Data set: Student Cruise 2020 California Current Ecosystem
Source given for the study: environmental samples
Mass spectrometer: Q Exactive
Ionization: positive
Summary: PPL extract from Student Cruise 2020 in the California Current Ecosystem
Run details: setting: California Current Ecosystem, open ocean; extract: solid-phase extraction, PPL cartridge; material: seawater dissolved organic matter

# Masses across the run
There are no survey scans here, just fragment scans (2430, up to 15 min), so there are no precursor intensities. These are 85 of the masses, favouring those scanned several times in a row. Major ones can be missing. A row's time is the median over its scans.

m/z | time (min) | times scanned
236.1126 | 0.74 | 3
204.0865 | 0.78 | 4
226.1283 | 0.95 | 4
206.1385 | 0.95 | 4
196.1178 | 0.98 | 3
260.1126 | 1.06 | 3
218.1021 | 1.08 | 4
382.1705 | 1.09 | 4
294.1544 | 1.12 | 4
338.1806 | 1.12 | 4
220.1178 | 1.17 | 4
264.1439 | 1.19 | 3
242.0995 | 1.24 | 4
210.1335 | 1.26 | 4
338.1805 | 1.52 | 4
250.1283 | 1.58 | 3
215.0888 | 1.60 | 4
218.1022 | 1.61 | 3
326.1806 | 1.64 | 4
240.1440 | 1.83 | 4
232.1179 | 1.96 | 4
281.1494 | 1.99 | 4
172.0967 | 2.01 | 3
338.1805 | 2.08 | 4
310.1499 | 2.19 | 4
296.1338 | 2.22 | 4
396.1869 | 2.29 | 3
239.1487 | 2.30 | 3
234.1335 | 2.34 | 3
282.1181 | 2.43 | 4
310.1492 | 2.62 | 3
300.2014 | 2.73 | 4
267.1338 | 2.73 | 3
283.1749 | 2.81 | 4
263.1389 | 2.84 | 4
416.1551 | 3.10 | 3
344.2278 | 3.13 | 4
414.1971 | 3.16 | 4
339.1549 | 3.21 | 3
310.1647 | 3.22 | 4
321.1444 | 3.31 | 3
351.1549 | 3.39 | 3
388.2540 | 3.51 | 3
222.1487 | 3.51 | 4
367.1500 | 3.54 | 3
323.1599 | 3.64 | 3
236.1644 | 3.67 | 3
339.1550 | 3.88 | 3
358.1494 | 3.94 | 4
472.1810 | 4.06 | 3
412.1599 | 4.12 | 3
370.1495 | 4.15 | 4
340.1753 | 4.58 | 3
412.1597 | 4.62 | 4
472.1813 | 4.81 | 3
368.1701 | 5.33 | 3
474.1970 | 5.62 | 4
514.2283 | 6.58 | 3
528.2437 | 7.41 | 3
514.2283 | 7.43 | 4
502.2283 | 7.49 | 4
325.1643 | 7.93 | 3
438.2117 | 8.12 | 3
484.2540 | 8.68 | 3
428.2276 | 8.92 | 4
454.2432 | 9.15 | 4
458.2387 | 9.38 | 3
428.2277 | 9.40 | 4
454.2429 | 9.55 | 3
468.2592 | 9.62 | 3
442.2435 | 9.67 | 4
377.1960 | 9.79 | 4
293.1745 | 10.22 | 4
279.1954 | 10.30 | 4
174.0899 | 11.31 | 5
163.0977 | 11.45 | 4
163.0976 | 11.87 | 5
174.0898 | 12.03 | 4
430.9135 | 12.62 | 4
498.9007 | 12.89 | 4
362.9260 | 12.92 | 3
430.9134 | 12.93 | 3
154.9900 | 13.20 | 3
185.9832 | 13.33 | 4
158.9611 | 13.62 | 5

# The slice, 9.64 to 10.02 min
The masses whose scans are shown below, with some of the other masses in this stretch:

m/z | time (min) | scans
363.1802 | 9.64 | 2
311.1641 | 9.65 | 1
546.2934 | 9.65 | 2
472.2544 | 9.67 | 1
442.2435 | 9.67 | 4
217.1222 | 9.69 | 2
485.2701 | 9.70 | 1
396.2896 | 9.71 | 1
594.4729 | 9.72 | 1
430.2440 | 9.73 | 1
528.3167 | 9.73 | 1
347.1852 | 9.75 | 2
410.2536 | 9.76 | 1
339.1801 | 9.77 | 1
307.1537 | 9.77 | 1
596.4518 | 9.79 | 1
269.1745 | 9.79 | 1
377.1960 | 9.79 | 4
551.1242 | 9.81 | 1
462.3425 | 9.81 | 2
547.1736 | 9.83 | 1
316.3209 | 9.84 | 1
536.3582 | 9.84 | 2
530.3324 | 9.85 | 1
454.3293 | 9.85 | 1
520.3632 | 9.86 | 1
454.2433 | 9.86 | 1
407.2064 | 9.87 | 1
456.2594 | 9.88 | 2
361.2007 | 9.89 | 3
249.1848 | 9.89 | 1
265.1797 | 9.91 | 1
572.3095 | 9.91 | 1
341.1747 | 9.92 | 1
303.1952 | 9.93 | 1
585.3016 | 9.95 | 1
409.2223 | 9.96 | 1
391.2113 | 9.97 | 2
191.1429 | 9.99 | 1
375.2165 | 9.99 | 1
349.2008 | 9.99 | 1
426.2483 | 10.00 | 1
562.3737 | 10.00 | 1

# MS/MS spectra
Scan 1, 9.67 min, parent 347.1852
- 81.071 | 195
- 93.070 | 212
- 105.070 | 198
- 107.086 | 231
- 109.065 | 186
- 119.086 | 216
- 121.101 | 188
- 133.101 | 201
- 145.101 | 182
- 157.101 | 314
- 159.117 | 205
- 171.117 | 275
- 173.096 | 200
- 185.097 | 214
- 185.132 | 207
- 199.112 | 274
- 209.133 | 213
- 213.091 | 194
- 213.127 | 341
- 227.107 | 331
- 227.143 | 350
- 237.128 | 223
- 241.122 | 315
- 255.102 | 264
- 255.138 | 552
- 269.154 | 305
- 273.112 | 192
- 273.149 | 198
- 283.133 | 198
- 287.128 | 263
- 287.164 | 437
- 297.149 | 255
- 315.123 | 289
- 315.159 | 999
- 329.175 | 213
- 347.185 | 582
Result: Ion formula C20H27O5+; adduct and structure open.
Peak formulas, by exact mass:
- m/z 81.071 C6H9+
- m/z 93.070 C7H9+
- m/z 105.070 C8H9+
- m/z 107.086 C8H11+
- m/z 109.065 C7H9O+
- m/z 119.086 C9H11+
- m/z 121.101 C9H13+
- m/z 133.101 C10H13+
- m/z 145.101 C11H13+
- m/z 157.101 C12H13+ (loss of C8H14O5)
- m/z 159.117 C12H15+ (loss of C8H12O5)
- m/z 171.117 C13H15+ (loss of C7H12O5)
- m/z 173.096 C12H13O+ (loss of C8H14O4)
- m/z 185.097 C13H13O+ (loss of C7H14O4)
- m/z 185.132 C14H17+ (loss of C6H10O5)
- m/z 199.112 C14H15O+ (loss of C6H12O4)
- m/z 209.133 C16H17+ (loss of C4H10O5)
- m/z 213.091 C14H13O2+ (loss of C6H14O3)
- m/z 227.107 C15H15O2+ (loss of C5H12O3)
- m/z 227.143 C16H19O+ (loss of C4H8O4)
- m/z 237.128 C17H17O+
- m/z 241.122 C16H17O2+ (loss of C4H10O3)
- m/z 255.138 C17H19O2+ (loss of C3H8O3)
- m/z 269.154 C18H21O2+ (loss of C2H6O3)
- m/z 273.149 C17H21O3+ (loss of C3H6O2)
- m/z 283.133 C18H19O3+
- m/z 287.128 C17H19O4+ (loss of C3H8O)
- m/z 287.164 C18H23O3+ (loss of C2H4O2)
- m/z 297.149 C19H21O3+
- m/z 315.159 C19H23O4+ (loss of CH4O)
- m/z 329.175 C20H25O4+ (loss of H2O)
- m/z 347.185 C20H27O5+ precursor

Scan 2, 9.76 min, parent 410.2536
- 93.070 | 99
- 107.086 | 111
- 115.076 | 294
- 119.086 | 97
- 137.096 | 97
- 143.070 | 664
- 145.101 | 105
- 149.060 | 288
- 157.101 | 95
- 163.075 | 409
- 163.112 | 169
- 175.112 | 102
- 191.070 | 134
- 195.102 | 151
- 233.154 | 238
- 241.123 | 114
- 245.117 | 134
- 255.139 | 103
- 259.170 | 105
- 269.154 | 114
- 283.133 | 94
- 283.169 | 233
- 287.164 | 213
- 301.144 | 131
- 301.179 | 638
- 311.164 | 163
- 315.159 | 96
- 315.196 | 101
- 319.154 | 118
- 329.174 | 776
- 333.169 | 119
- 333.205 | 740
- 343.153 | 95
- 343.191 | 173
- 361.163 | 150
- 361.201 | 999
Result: Likely formula C22H32O6 ([M+NH4]+, ion C22H36NO6+).
Peak formulas, by exact mass:
- m/z 93.070 C7H9+
- m/z 107.086 C8H11+
- m/z 115.076 C6H11O2+
- m/z 119.086 C9H11+
- m/z 137.096 C9H13O+
- m/z 143.070 C7H11O3+
- m/z 145.101 C11H13+
- m/z 149.060 C9H9O2+
- m/z 157.101 C12H13+
- m/z 163.075 C10H11O2+
- m/z 163.112 C11H15O+
- m/z 175.112 C12H15O+
- m/z 191.070 C11H11O3+
- m/z 195.102 C11H15O3+
- m/z 233.154 C15H21O2+ (loss of C7H15NO4)
- m/z 259.170 C17H23O2+ (loss of C5H13NO4)
- m/z 283.169 C19H23O2+
- m/z 311.164 C20H23O3+
- m/z 315.159 C19H23O4+
- m/z 315.196 C20H27O3+
- m/z 343.191 C21H27O4+
- m/z 361.201 C21H29O5+

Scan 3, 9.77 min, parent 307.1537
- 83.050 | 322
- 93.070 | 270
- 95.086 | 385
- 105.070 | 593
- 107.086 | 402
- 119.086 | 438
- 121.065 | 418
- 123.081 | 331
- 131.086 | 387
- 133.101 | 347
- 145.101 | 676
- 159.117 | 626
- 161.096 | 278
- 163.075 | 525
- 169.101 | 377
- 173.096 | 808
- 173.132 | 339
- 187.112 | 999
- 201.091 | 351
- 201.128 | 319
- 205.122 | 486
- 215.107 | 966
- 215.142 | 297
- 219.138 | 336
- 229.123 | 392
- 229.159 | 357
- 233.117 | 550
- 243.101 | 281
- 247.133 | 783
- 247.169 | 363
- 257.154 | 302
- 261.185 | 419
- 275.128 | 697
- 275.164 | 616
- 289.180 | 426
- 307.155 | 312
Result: Ion formula C17H23O5+; adduct and structure open.
Peak formulas, by exact mass:
- m/z 83.050 C5H7O+
- m/z 93.070 C7H9+
- m/z 95.086 C7H11+
- m/z 105.070 C8H9+
- m/z 107.086 C8H11+
- m/z 119.086 C9H11+ (loss of C8H12O5)
- m/z 121.065 C8H9O+ (loss of C9H14O4)
- m/z 123.081 C8H11O+ (loss of C9H12O4)
- m/z 131.086 C10H11+ (loss of C7H12O5)
- m/z 133.101 C10H13+ (loss of C7H10O5)
- m/z 145.101 C11H13+ (loss of C6H10O5)
- m/z 159.117 C12H15+ (loss of C5H8O5)
- m/z 161.096 C11H13O+ (loss of C6H10O4)
- m/z 163.075 C10H11O2+ (loss of C7H12O3)
- m/z 169.101 C13H13+ (loss of C4H10O5)
- m/z 173.096 C12H13O+ (loss of C5H10O4)
- m/z 173.132 C13H17+ (loss of C4H6O5)
- m/z 187.112 C13H15O+ (loss of C4H8O4)
- m/z 201.091 C13H13O2+ (loss of C4H10O3)
- m/z 201.128 C14H17O+ (loss of C3H6O4)
- m/z 205.122 C13H17O2+ (loss of C4H6O3)
- m/z 215.107 C14H15O2+ (loss of C3H8O3)
- m/z 219.138 C14H19O2+ (loss of C3H4O3)
- m/z 229.123 C15H17O2+ (loss of C2H6O3)
- m/z 229.159 C16H21O+ (loss of CH2O4)
- m/z 233.117 C14H17O3+ (loss of C3H6O2)
- m/z 247.133 C15H19O3+ (loss of C2H4O2)
- m/z 275.128 C16H19O4+ (loss of CH4O)
- m/z 307.155 C17H23O5+ precursor

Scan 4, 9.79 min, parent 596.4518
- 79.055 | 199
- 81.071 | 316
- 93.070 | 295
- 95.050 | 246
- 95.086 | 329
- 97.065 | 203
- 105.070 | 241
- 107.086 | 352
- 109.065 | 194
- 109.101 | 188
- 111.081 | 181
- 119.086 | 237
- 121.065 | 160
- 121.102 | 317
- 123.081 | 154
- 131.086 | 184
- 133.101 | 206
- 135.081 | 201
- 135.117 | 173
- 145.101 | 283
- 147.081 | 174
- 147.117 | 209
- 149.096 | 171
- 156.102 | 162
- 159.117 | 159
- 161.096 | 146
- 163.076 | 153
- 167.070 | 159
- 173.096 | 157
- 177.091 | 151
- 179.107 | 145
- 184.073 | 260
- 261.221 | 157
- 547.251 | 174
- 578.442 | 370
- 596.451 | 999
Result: Formula C34H61NO7 ([M+H]+), rings plus double bonds: 5. No structure assigned.
Peak formulas, by exact mass:
- m/z 79.055 C6H7+
- m/z 81.071 C6H9+
- m/z 93.070 C7H9+
- m/z 95.050 C6H7O+
- m/z 95.086 C7H11+
- m/z 97.065 C6H9O+
- m/z 105.070 C8H9+
- m/z 107.086 C8H11+
- m/z 109.065 C7H9O+
- m/z 109.101 C8H13+
- m/z 111.081 C7H11O+
- m/z 119.086 C9H11+
- m/z 121.065 C8H9O+
- m/z 121.102 C9H13+
- m/z 123.081 C8H11O+
- m/z 131.086 C10H11+
- m/z 133.101 C10H13+
- m/z 135.081 C9H11O+
- m/z 135.117 C10H15+
- m/z 145.101 C11H13+
- m/z 147.081 C10H11O+
- m/z 147.117 C11H15+
- m/z 149.096 C10H13O+
- m/z 156.102 C8H14NO2+
- m/z 159.117 C12H15+
- m/z 161.096 C11H13O+
- m/z 163.076 C10H11O2+
- m/z 167.070 C9H11O3+
- m/z 173.096 C12H13O+
- m/z 177.091 C11H13O2+
- m/z 179.107 C11H15O2+
- m/z 261.221 C18H29O+
- m/z 578.442 C34H60NO6+ (loss of H2O)
- m/z 596.451 C34H62NO7+ precursor

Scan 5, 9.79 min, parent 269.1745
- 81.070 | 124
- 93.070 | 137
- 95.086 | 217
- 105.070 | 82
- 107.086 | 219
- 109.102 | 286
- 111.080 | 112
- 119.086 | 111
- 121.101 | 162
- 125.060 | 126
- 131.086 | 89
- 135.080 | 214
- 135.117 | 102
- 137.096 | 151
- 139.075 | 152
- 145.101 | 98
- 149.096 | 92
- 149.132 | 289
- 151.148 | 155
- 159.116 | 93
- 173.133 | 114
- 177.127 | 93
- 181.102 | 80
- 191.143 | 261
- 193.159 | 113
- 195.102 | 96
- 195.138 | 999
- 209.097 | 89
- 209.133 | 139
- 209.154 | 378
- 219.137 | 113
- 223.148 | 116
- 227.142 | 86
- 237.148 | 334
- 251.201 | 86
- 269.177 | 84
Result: Likely formula C15H24O4 ([M+H]+, ion C15H25O4+).
Peak formulas, by exact mass:
- m/z 81.070 C6H9+ (loss of C9H16O4)
- m/z 93.070 C7H9+ (loss of C8H16O4)
- m/z 95.086 C7H11+ (loss of C8H14O4)
- m/z 105.070 C8H9+ (loss of C7H16O4)
- m/z 107.086 C8H11+ (loss of C7H14O4)
- m/z 109.102 C8H13+ (loss of C7H12O4)
- m/z 111.080 C7H11O+ (loss of C8H14O3)
- m/z 119.086 C9H11+ (loss of C6H14O4)
- m/z 121.101 C9H13+ (loss of C6H12O4)
- m/z 125.060 C7H9O2+ (loss of C8H16O2)
- m/z 131.086 C10H11+
- m/z 135.080 C9H11O+ (loss of C6H14O3)
- m/z 135.117 C10H15+ (loss of C5H10O4)
- m/z 137.096 C9H13O+ (loss of C6H12O3)
- m/z 139.075 C8H11O2+ (loss of C7H14O2)
- m/z 145.101 C11H13+
- m/z 149.096 C10H13O+ (loss of C5H12O3)
- m/z 149.132 C11H17+ (loss of C4H8O4)
- m/z 151.148 C11H19+ (loss of C4H6O4)
- m/z 159.116 C12H15+
- m/z 173.133 C13H17+
- m/z 181.102 C14H13+
- m/z 191.143 C13H19O+ (loss of C2H6O3)
- m/z 193.159 C13H21O+ (loss of C2H4O3)
- m/z 195.102 C11H15O3+ (loss of C4H10O)
- m/z 195.138 C12H19O2+ (loss of C3H6O2)
- m/z 209.154 C13H21O2+ (loss of C2H4O2)
- m/z 237.148 C14H21O3+ (loss of CH4O)
- m/z 269.177 C15H25O4+ precursor

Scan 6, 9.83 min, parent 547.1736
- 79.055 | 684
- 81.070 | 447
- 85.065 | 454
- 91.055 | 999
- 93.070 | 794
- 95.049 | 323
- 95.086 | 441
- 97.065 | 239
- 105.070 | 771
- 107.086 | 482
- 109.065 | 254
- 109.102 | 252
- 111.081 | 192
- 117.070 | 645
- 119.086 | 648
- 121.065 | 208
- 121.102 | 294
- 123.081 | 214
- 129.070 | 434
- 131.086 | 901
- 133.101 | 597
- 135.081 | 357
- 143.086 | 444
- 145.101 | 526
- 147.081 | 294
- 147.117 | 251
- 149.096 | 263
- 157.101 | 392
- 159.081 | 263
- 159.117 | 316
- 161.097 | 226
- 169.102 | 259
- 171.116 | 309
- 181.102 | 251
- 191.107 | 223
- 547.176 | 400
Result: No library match. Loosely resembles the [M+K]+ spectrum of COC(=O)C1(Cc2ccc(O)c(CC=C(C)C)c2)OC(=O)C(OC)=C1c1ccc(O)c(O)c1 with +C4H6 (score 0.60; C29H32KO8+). Tentative formulas, best first: C34H27O7+, score 0.18. Low-mass fragments fit 169.102 C13H13+, 159.117 C12H15+, 149.096 C10H13O+, 147.117 C11H15+, 145.101 C11H13+, 143.086 C11H11+, 135.081 C9H11O+, 133.101 C10H13+, 131.086 C10H11+, 129.070 C10H9+, 123.081 C8H11O+, 121.102 C9H13+, 121.065 C8H9O+, 119.086 C9H11+, 117.070 C9H9+, 111.081 C7H11O+, 109.102 C8H13+, 109.065 C7H9O+, 107.086 C8H11+, 105.070 C8H9+, 97.065 C6H9O+, 95.086 C7H11+, 95.049 C6H7O+, 93.070 C7H9+, 91.055 C7H7+, 85.065 C5H9O+, 81.070 C6H9+, 79.055 C6H7+.

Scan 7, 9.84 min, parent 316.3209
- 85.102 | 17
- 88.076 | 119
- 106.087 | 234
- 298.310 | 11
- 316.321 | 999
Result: Ion formula C19H42NO2+; adduct and structure open.
Peak formulas, by exact mass:
- m/z 85.102 C6H13+
- m/z 316.321 C19H42NO2+ precursor

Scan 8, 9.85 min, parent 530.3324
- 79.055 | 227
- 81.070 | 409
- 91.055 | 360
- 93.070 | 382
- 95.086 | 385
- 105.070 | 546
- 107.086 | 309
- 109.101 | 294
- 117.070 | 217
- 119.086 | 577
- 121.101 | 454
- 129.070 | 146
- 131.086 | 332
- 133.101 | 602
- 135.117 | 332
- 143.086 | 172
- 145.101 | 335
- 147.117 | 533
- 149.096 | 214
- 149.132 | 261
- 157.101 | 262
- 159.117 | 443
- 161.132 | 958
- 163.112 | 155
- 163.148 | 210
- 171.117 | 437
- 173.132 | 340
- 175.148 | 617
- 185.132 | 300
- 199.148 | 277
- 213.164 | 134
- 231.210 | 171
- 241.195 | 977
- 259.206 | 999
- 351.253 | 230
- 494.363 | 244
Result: Likely formula C27H44O9 ([M+NH4]+, ion C27H48NO9+).
Peak formulas, by exact mass:
- m/z 79.055 C6H7+
- m/z 81.070 C6H9+
- m/z 91.055 C7H7+
- m/z 93.070 C7H9+
- m/z 95.086 C7H11+
- m/z 105.070 C8H9+
- m/z 107.086 C8H11+
- m/z 109.101 C8H13+
- m/z 117.070 C9H9+
- m/z 119.086 C9H11+
- m/z 121.101 C9H13+
- m/z 129.070 C10H9+
- m/z 131.086 C10H11+
- m/z 133.101 C10H13+
- m/z 135.117 C10H15+
- m/z 143.086 C11H11+
- m/z 145.101 C11H13+
- m/z 147.117 C11H15+
- m/z 149.096 C10H13O+
- m/z 149.132 C11H17+
- m/z 157.101 C12H13+
- m/z 159.117 C12H15+
- m/z 161.132 C12H17+
- m/z 163.112 C11H15O+
- m/z 163.148 C12H19+
- m/z 171.117 C13H15+
- m/z 173.132 C13H17+
- m/z 175.148 C13H19+
- m/z 185.132 C14H17+
- m/z 199.148 C15H19+
- m/z 213.164 C16H21+
- m/z 231.210 C17H27+
- m/z 241.195 C18H25+
- m/z 259.206 C18H27O+

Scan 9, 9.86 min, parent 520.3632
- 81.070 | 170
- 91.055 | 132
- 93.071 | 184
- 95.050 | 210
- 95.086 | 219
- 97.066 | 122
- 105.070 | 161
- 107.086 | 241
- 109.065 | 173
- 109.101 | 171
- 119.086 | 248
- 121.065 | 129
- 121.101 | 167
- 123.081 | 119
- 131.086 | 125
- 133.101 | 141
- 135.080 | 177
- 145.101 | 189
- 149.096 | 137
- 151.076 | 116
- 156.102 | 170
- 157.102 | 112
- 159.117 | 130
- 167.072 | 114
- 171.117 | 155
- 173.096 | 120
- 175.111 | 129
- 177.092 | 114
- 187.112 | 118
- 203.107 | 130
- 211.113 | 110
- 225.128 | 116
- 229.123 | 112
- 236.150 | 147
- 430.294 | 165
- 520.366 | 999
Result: Ion formula C30H50NO6+; adduct and structure open.
Peak formulas, by exact mass:
- m/z 81.070 C6H9+
- m/z 91.055 C7H7+
- m/z 93.071 C7H9+
- m/z 95.050 C6H7O+
- m/z 95.086 C7H11+
- m/z 97.066 C6H9O+
- m/z 105.070 C8H9+
- m/z 107.086 C8H11+
- m/z 109.065 C7H9O+
- m/z 109.101 C8H13+
- m/z 119.086 C9H11+
- m/z 121.065 C8H9O+
- m/z 121.101 C9H13+
- m/z 123.081 C8H11O+
- m/z 131.086 C10H11+
- m/z 133.101 C10H13+
- m/z 135.080 C9H11O+
- m/z 145.101 C11H13+
- m/z 149.096 C10H13O+
- m/z 151.076 C9H11O2+
- m/z 156.102 C8H14NO2+
- m/z 157.102 C12H13+
- m/z 159.117 C12H15+
- m/z 167.072 C9H11O3+
- m/z 171.117 C13H15+
- m/z 173.096 C12H13O+
- m/z 177.092 C11H13O2+
- m/z 187.112 C13H15O+
- m/z 203.107 C13H15O2+
- m/z 211.113 C15H15O+
- m/z 225.128 C16H17O+
- m/z 229.123 C15H17O2+
- m/z 236.150 C10H22NO5+
- m/z 520.366 C30H50NO6+ precursor

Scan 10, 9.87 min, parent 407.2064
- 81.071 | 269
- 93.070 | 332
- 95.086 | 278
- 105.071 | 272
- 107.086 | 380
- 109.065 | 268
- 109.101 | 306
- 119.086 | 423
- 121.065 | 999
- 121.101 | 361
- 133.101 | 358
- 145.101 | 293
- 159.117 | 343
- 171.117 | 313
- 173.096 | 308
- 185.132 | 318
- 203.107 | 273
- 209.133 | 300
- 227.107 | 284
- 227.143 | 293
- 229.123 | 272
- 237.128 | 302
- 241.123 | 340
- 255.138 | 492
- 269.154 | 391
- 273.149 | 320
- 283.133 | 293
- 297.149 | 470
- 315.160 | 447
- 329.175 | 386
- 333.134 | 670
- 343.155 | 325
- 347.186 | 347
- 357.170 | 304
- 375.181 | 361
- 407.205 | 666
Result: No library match. Tentative formulas, best first: C22H31O7+, score 0.88. Top candidate: [M+H]+ of C22H30O7. Assuming C22H31O7+: assigned ions: 375.181 C21H27O6+, 357.170 C21H25O5+, 347.186 C20H27O5+, 343.155 C20H23O5+, 333.134 C18H21O6+, 329.175 C20H25O4+, 315.160 C19H23O4+, 297.149 C19H21O3+, 273.149 C17H21O3+, 269.154 C18H21O2+, 255.138 C17H19O2+, 241.123 C16H17O2+, 229.123 C15H17O2+, 227.143 C16H19O+, 227.107 C15H15O2+, 209.133 C16H17+, 203.107 C13H15O2+, 185.132 C14H17+, 173.096 C12H13O+, 171.117 C13H15+, 159.117 C12H15+, 145.101 C11H13+, 133.101 C10H13+, 121.101 C9H13+, 121.065 C8H9O+, 119.086 C9H11+, 109.101 C8H13+, 109.065 C7H9O+, 107.086 C8H11+, 105.071 C8H9+, 95.086 C7H11+, 93.070 C7H9+, 81.071 C6H9+. Losses from the precursor: CH4O to 375.181, C2H4O2 to 347.186, C6H12O6 to 227.143.

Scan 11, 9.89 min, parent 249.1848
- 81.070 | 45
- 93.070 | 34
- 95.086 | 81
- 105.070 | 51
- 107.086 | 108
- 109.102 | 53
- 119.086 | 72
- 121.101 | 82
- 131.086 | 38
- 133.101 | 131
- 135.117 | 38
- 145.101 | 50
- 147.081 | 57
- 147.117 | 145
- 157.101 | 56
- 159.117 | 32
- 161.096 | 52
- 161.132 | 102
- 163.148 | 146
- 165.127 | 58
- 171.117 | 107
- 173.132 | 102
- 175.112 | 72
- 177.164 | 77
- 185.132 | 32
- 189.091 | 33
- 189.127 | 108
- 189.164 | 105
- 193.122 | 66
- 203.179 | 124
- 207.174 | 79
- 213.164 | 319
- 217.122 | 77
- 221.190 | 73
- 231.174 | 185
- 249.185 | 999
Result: Ion formula C16H25O2+; adduct and structure open.
Peak formulas, by exact mass:
- m/z 81.070 C6H9+ (loss of C10H16O2)
- m/z 93.070 C7H9+ (loss of C9H16O2)
- m/z 95.086 C7H11+ (loss of C9H14O2)
- m/z 105.070 C8H9+ (loss of C8H16O2)
- m/z 107.086 C8H11+ (loss of C8H14O2)
- m/z 109.102 C8H13+ (loss of C8H12O2)
- m/z 119.086 C9H11+ (loss of C7H14O2)
- m/z 121.101 C9H13+ (loss of C7H12O2)
- m/z 131.086 C10H11+ (loss of C6H14O2)
- m/z 133.101 C10H13+ (loss of C6H12O2)
- m/z 135.117 C10H15+ (loss of C6H10O2)
- m/z 145.101 C11H13+ (loss of C5H12O2)
- m/z 147.081 C10H11O+ (loss of C6H14O)
- m/z 147.117 C11H15+ (loss of C5H10O2)
- m/z 159.117 C12H15+ (loss of C4H10O2)
- m/z 161.096 C11H13O+ (loss of C5H12O)
- m/z 161.132 C12H17+ (loss of C4H8O2)
- m/z 163.148 C12H19+ (loss of C4H6O2)
- m/z 165.127 C11H17O+ (loss of C5H8O)
- m/z 171.117 C13H15+
- m/z 173.132 C13H17+ (loss of C3H8O2)
- m/z 175.112 C12H15O+ (loss of C4H10O)
- m/z 177.164 C13H21+ (loss of C3H4O2)
- m/z 185.132 C14H17+
- m/z 189.127 C13H17O+ (loss of C3H8O)
- m/z 189.164 C14H21+ (loss of C2H4O2)
- m/z 193.122 C12H17O2+ (loss of C4H8)
- m/z 203.179 C15H23+ (loss of CH2O2)
- m/z 207.174 C14H23O+ (loss of C2H2O)
- m/z 213.164 C16H21+ (loss of 2 H2O)
- m/z 221.190 C15H25O+ (loss of CO)
- m/z 231.174 C16H23O+ (loss of H2O)
- m/z 249.185 C16H25O2+ precursor

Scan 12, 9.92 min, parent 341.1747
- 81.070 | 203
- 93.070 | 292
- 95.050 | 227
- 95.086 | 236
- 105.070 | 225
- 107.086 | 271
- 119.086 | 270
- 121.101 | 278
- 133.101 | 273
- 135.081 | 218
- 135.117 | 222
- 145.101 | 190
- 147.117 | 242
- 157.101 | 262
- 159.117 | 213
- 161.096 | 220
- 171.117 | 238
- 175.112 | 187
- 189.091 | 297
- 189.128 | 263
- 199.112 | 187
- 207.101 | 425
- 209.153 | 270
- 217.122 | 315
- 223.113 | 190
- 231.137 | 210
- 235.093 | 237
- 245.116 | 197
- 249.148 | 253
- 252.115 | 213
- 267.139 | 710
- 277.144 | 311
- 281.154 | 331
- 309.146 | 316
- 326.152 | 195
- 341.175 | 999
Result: Ion formula C21H25O4+; adduct and structure open.
Peak formulas, by exact mass:
- m/z 81.070 C6H9+
- m/z 93.070 C7H9+
- m/z 95.050 C6H7O+
- m/z 95.086 C7H11+
- m/z 105.070 C8H9+
- m/z 107.086 C8H11+
- m/z 119.086 C9H11+
- m/z 121.101 C9H13+
- m/z 133.101 C10H13+
- m/z 135.081 C9H11O+
- m/z 135.117 C10H15+
- m/z 145.101 C11H13+ (loss of C10H12O4)
- m/z 147.117 C11H15+ (loss of C10H10O4)
- m/z 157.101 C12H13+ (loss of C9H12O4)
- m/z 159.117 C12H15+ (loss of C9H10O4)
- m/z 161.096 C11H13O+ (loss of C10H12O3)
- m/z 171.117 C13H15+ (loss of C8H10O4)
- m/z 175.112 C12H15O+ (loss of C9H10O3)
- m/z 189.091 C12H13O2+ (loss of C9H12O2)
- m/z 189.128 C13H17O+ (loss of C8H8O3)
- m/z 199.112 C14H15O+ (loss of C7H10O3)
- m/z 217.122 C14H17O2+ (loss of C7H8O2)
- m/z 223.113 C16H15O+ (loss of C5H10O3)
- m/z 252.115 C17H16O2+•
- m/z 267.139 C18H19O2+ (loss of C3H6O2)
- m/z 277.144 C16H21O4+ (loss of C5H4)
- m/z 281.154 C19H21O2+ (loss of C2H4O2)
- m/z 326.152 C20H22O4+•
- m/z 341.175 C21H25O4+ precursor

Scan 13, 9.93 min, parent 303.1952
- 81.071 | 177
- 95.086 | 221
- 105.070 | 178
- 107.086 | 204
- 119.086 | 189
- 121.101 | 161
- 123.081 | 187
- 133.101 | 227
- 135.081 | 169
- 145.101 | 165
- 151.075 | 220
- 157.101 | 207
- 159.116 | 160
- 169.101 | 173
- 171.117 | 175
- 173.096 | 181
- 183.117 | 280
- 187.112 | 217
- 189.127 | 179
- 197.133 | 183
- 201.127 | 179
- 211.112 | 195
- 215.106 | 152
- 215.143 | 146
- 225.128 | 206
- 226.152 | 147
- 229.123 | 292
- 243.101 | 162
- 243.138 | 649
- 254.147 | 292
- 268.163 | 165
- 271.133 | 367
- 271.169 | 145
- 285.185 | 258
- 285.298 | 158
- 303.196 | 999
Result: Ion formula C19H27O3+; adduct and structure open.
Peak formulas, by exact mass:
- m/z 81.071 C6H9+
- m/z 95.086 C7H11+
- m/z 105.070 C8H9+ (loss of C11H18O3)
- m/z 107.086 C8H11+ (loss of C11H16O3)
- m/z 119.086 C9H11+ (loss of C10H16O3)
- m/z 121.101 C9H13+ (loss of C10H14O3)
- m/z 123.081 C8H11O+ (loss of C11H16O2)
- m/z 133.101 C10H13+ (loss of C9H14O3)
- m/z 135.081 C9H11O+ (loss of C10H16O2)
- m/z 145.101 C11H13+ (loss of C8H14O3)
- m/z 151.075 C9H11O2+ (loss of C10H16O)
- m/z 157.101 C12H13+ (loss of C7H14O3)
- m/z 169.101 C13H13+ (loss of C6H14O3)
- m/z 171.117 C13H15+ (loss of C6H12O3)
- m/z 173.096 C12H13O+ (loss of C7H14O2)
- m/z 183.117 C14H15+ (loss of C5H12O3)
- m/z 187.112 C13H15O+ (loss of C6H12O2)
- m/z 189.127 C13H17O+ (loss of C6H10O2)
- m/z 197.133 C15H17+ (loss of C4H10O3)
- m/z 201.127 C14H17O+ (loss of C5H10O2)
- m/z 215.106 C14H15O2+ (loss of C5H12O)
- m/z 215.143 C15H19O+ (loss of C4H8O2)
- m/z 225.128 C16H17O+
- m/z 229.123 C15H17O2+ (loss of C4H10O)
- m/z 243.138 C16H19O2+ (loss of C3H8O)
- m/z 271.169 C18H23O2+ (loss of CH4O)
- m/z 285.185 C19H25O2+ (loss of H2O)
- m/z 303.196 C19H27O3+ precursor

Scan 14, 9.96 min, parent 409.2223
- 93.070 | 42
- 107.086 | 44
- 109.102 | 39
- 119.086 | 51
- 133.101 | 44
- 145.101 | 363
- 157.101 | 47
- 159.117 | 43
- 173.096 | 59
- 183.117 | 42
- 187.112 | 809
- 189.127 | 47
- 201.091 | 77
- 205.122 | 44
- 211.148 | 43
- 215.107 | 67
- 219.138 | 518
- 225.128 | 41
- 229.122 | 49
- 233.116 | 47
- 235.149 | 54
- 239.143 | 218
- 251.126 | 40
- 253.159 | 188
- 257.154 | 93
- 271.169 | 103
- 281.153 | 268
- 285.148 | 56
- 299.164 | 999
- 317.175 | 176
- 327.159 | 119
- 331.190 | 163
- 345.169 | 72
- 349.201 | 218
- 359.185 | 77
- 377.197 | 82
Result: Likely formula C22H32O7 ([M+H]+, ion C22H33O7+).
Peak formulas, by exact mass:
- m/z 93.070 C7H9+
- m/z 107.086 C8H11+
- m/z 119.086 C9H11+
- m/z 133.101 C10H13+
- m/z 145.101 C11H13+
- m/z 157.101 C12H13+
- m/z 159.117 C12H15+
- m/z 173.096 C12H13O+
- m/z 183.117 C14H15+
- m/z 187.112 C13H15O+
- m/z 189.127 C13H17O+
- m/z 201.091 C13H13O2+
- m/z 215.107 C14H15O2+ (loss of C8H18O5)
- m/z 219.138 C14H19O2+ (loss of C8H14O5)
- m/z 229.122 C15H17O2+ (loss of C7H16O5)
- m/z 257.154 C17H21O2+ (loss of C5H12O5)
- m/z 271.169 C18H23O2+ (loss of C4H10O5)
- m/z 281.153 C19H21O2+
- m/z 299.164 C19H23O3+
- m/z 317.175 C19H25O4+ (loss of C3H8O3)
- m/z 331.190 C20H27O4+ (loss of C2H6O3)
- m/z 345.169 C20H25O5+
- m/z 349.201 C20H29O5+ (loss of C2H4O2)
- m/z 359.185 C21H27O5+
- m/z 377.197 C21H29O6+ (loss of CH4O)

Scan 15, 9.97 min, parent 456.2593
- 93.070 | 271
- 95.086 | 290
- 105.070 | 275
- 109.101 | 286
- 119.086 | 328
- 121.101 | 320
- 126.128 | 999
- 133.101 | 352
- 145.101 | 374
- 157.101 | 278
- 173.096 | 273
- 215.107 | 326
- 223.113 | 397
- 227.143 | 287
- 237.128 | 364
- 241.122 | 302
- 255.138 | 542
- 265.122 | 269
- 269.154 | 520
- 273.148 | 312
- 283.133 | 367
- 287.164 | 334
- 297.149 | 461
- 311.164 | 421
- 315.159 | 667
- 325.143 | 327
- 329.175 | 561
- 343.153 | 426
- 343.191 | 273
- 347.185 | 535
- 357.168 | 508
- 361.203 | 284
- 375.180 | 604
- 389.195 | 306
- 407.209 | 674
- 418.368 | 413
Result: Ion formula C23H38NO8+; adduct and structure open.
Peak formulas, by exact mass:
- m/z 93.070 C7H9+
- m/z 95.086 C7H11+
- m/z 105.070 C8H9+
- m/z 109.101 C8H13+
- m/z 119.086 C9H11+
- m/z 121.101 C9H13+
- m/z 133.101 C10H13+
- m/z 145.101 C11H13+
- m/z 157.101 C12H13+
- m/z 173.096 C12H13O+
- m/z 215.107 C14H15O2+
- m/z 223.113 C16H15O+
- m/z 227.143 C16H19O+
- m/z 237.128 C17H17O+
- m/z 241.122 C16H17O2+
- m/z 311.164 C20H23O3+
- m/z 325.143 C20H21O4+
- m/z 329.175 C20H25O4+
- m/z 343.191 C21H27O4+
- m/z 347.185 C20H27O5+
- m/z 361.203 C21H29O5+
- m/z 407.209 C22H31O7+

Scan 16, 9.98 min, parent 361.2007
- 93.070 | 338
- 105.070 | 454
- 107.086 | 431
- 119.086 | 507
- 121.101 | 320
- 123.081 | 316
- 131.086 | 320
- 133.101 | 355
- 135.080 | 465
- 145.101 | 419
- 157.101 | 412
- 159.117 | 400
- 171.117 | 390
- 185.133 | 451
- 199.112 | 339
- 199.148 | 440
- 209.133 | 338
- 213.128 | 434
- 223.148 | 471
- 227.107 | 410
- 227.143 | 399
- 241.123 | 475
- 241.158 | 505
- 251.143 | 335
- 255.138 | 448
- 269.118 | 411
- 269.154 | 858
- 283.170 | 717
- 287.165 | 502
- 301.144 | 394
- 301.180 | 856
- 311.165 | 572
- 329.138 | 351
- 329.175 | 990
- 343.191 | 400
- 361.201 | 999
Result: Ion formula C21H29O5+; adduct and structure open.
Peak formulas, by exact mass:
- m/z 93.070 C7H9+
- m/z 105.070 C8H9+
- m/z 107.086 C8H11+
- m/z 119.086 C9H11+
- m/z 121.101 C9H13+
- m/z 123.081 C8H11O+
- m/z 131.086 C10H11+
- m/z 133.101 C10H13+
- m/z 135.080 C9H11O+
- m/z 145.101 C11H13+
- m/z 157.101 C12H13+
- m/z 159.117 C12H15+
- m/z 171.117 C13H15+ (loss of C8H14O5)
- m/z 185.133 C14H17+ (loss of C7H12O5)
- m/z 199.112 C14H15O+ (loss of C7H14O4)
- m/z 199.148 C15H19+ (loss of C6H10O5)
- m/z 209.133 C16H17+ (loss of C5H12O5)
- m/z 213.128 C15H17O+ (loss of C6H12O4)
- m/z 223.148 C17H19+ (loss of C4H10O5)
- m/z 227.107 C15H15O2+ (loss of C6H14O3)
- m/z 227.143 C16H19O+ (loss of C5H10O4)
- m/z 241.123 C16H17O2+ (loss of C5H12O3)
- m/z 241.158 C17H21O+ (loss of C4H8O4)
- m/z 251.143 C18H19O+
- m/z 255.138 C17H19O2+ (loss of C4H10O3)
- m/z 269.154 C18H21O2+ (loss of C3H8O3)
- m/z 283.170 C19H23O2+ (loss of C2H6O3)
- m/z 287.165 C18H23O3+ (loss of C3H6O2)
- m/z 301.144 C18H21O4+ (loss of C3H8O)
- m/z 301.180 C19H25O3+ (loss of C2H4O2)
- m/z 311.165 C20H23O3+
- m/z 329.175 C20H25O4+ (loss of CH4O)
- m/z 343.191 C21H27O4+ (loss of H2O)
- m/z 361.201 C21H29O5+ precursor

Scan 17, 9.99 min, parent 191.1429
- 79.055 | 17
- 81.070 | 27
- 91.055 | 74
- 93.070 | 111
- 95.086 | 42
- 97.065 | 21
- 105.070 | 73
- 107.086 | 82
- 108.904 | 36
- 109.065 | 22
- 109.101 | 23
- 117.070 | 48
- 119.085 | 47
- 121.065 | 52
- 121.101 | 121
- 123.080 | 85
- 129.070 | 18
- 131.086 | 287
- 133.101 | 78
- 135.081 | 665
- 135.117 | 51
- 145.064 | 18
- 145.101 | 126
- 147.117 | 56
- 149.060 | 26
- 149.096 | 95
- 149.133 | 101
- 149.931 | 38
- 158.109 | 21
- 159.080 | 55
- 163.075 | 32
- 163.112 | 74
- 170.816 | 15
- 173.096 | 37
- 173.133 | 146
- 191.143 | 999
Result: Ion formula C13H19O+; adduct and structure open.
Peak formulas, by exact mass:
- m/z 81.070 C6H9+ (loss of C7H10O)
- m/z 91.055 C7H7+ (loss of C6H12O)
- m/z 93.070 C7H9+ (loss of C6H10O)
- m/z 95.086 C7H11+ (loss of C6H8O)
- m/z 105.070 C8H9+ (loss of C5H10O)
- m/z 107.086 C8H11+ (loss of C5H8O)
- m/z 117.070 C9H9+ (loss of C4H10O)
- m/z 119.085 C9H11+ (loss of C4H8O)
- m/z 121.065 C8H9O+ (loss of C5H10)
- m/z 121.101 C9H13+ (loss of C4H6O)
- m/z 123.080 C8H11O+ (loss of C5H8)
- m/z 131.086 C10H11+ (loss of C3H8O)
- m/z 133.101 C10H13+ (loss of C3H6O)
- m/z 135.081 C9H11O+ (loss of C4H8)
- m/z 135.117 C10H15+ (loss of C3H4O)
- m/z 145.101 C11H13+ (loss of C2H6O)
- m/z 147.117 C11H15+ (loss of C2H4O)
- m/z 149.096 C10H13O+ (loss of C3H6)
- m/z 149.133 C11H17+ (loss of C2H2O)
- m/z 163.112 C11H15O+ (loss of C2H4)
- m/z 173.133 C13H17+ (loss of H2O)
- m/z 191.143 C13H19O+ precursor

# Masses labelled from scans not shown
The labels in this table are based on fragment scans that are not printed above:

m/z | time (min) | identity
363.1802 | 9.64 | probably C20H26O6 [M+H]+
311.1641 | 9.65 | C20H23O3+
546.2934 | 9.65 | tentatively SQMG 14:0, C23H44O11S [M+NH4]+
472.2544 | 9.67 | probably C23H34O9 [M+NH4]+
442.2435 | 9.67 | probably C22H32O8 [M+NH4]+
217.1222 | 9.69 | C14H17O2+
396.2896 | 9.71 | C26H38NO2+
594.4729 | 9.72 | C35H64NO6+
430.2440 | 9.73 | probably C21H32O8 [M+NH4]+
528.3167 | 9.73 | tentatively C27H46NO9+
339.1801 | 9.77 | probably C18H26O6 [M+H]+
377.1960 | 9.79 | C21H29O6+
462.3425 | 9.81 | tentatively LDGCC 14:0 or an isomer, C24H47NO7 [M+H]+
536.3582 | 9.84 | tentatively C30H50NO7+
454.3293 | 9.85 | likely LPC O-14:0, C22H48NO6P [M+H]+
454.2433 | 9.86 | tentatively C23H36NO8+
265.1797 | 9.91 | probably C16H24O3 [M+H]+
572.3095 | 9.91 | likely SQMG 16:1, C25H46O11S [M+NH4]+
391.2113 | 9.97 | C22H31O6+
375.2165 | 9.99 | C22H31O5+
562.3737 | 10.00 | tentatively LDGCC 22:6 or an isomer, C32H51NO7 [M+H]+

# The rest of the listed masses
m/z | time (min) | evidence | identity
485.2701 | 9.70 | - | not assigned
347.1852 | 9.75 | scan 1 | C20H27O5+
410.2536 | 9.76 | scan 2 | probably C22H32O6 [M+NH4]+
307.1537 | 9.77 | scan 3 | C17H23O5+
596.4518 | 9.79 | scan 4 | probably C34H61NO7 [M+H]+
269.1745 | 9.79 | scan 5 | probably C15H24O4 [M+H]+
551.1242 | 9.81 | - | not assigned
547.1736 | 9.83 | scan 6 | not assigned
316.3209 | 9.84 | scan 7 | C19H42NO2+
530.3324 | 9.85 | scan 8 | probably C27H44O9 [M+NH4]+
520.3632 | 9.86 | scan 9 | C30H50NO6+
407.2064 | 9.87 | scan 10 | not assigned
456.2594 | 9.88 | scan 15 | C23H38NO8+
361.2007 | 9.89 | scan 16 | C21H29O5+
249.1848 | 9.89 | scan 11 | C16H25O2+
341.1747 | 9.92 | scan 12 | C21H25O4+
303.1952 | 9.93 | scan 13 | C19H27O3+
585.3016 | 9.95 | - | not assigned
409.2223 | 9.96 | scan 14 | probably C22H32O7 [M+H]+
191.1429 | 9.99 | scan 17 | C13H19O+
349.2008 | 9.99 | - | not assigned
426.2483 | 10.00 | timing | probably [M+NH4]+ of the molecule that gives 409.2223 (C22H32O7)

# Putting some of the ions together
- At 9.96 min, 2 masses probably come from one molecule, C22H32O7: 409.2223 [M+H]+ and 426.2483 [M+NH4]+.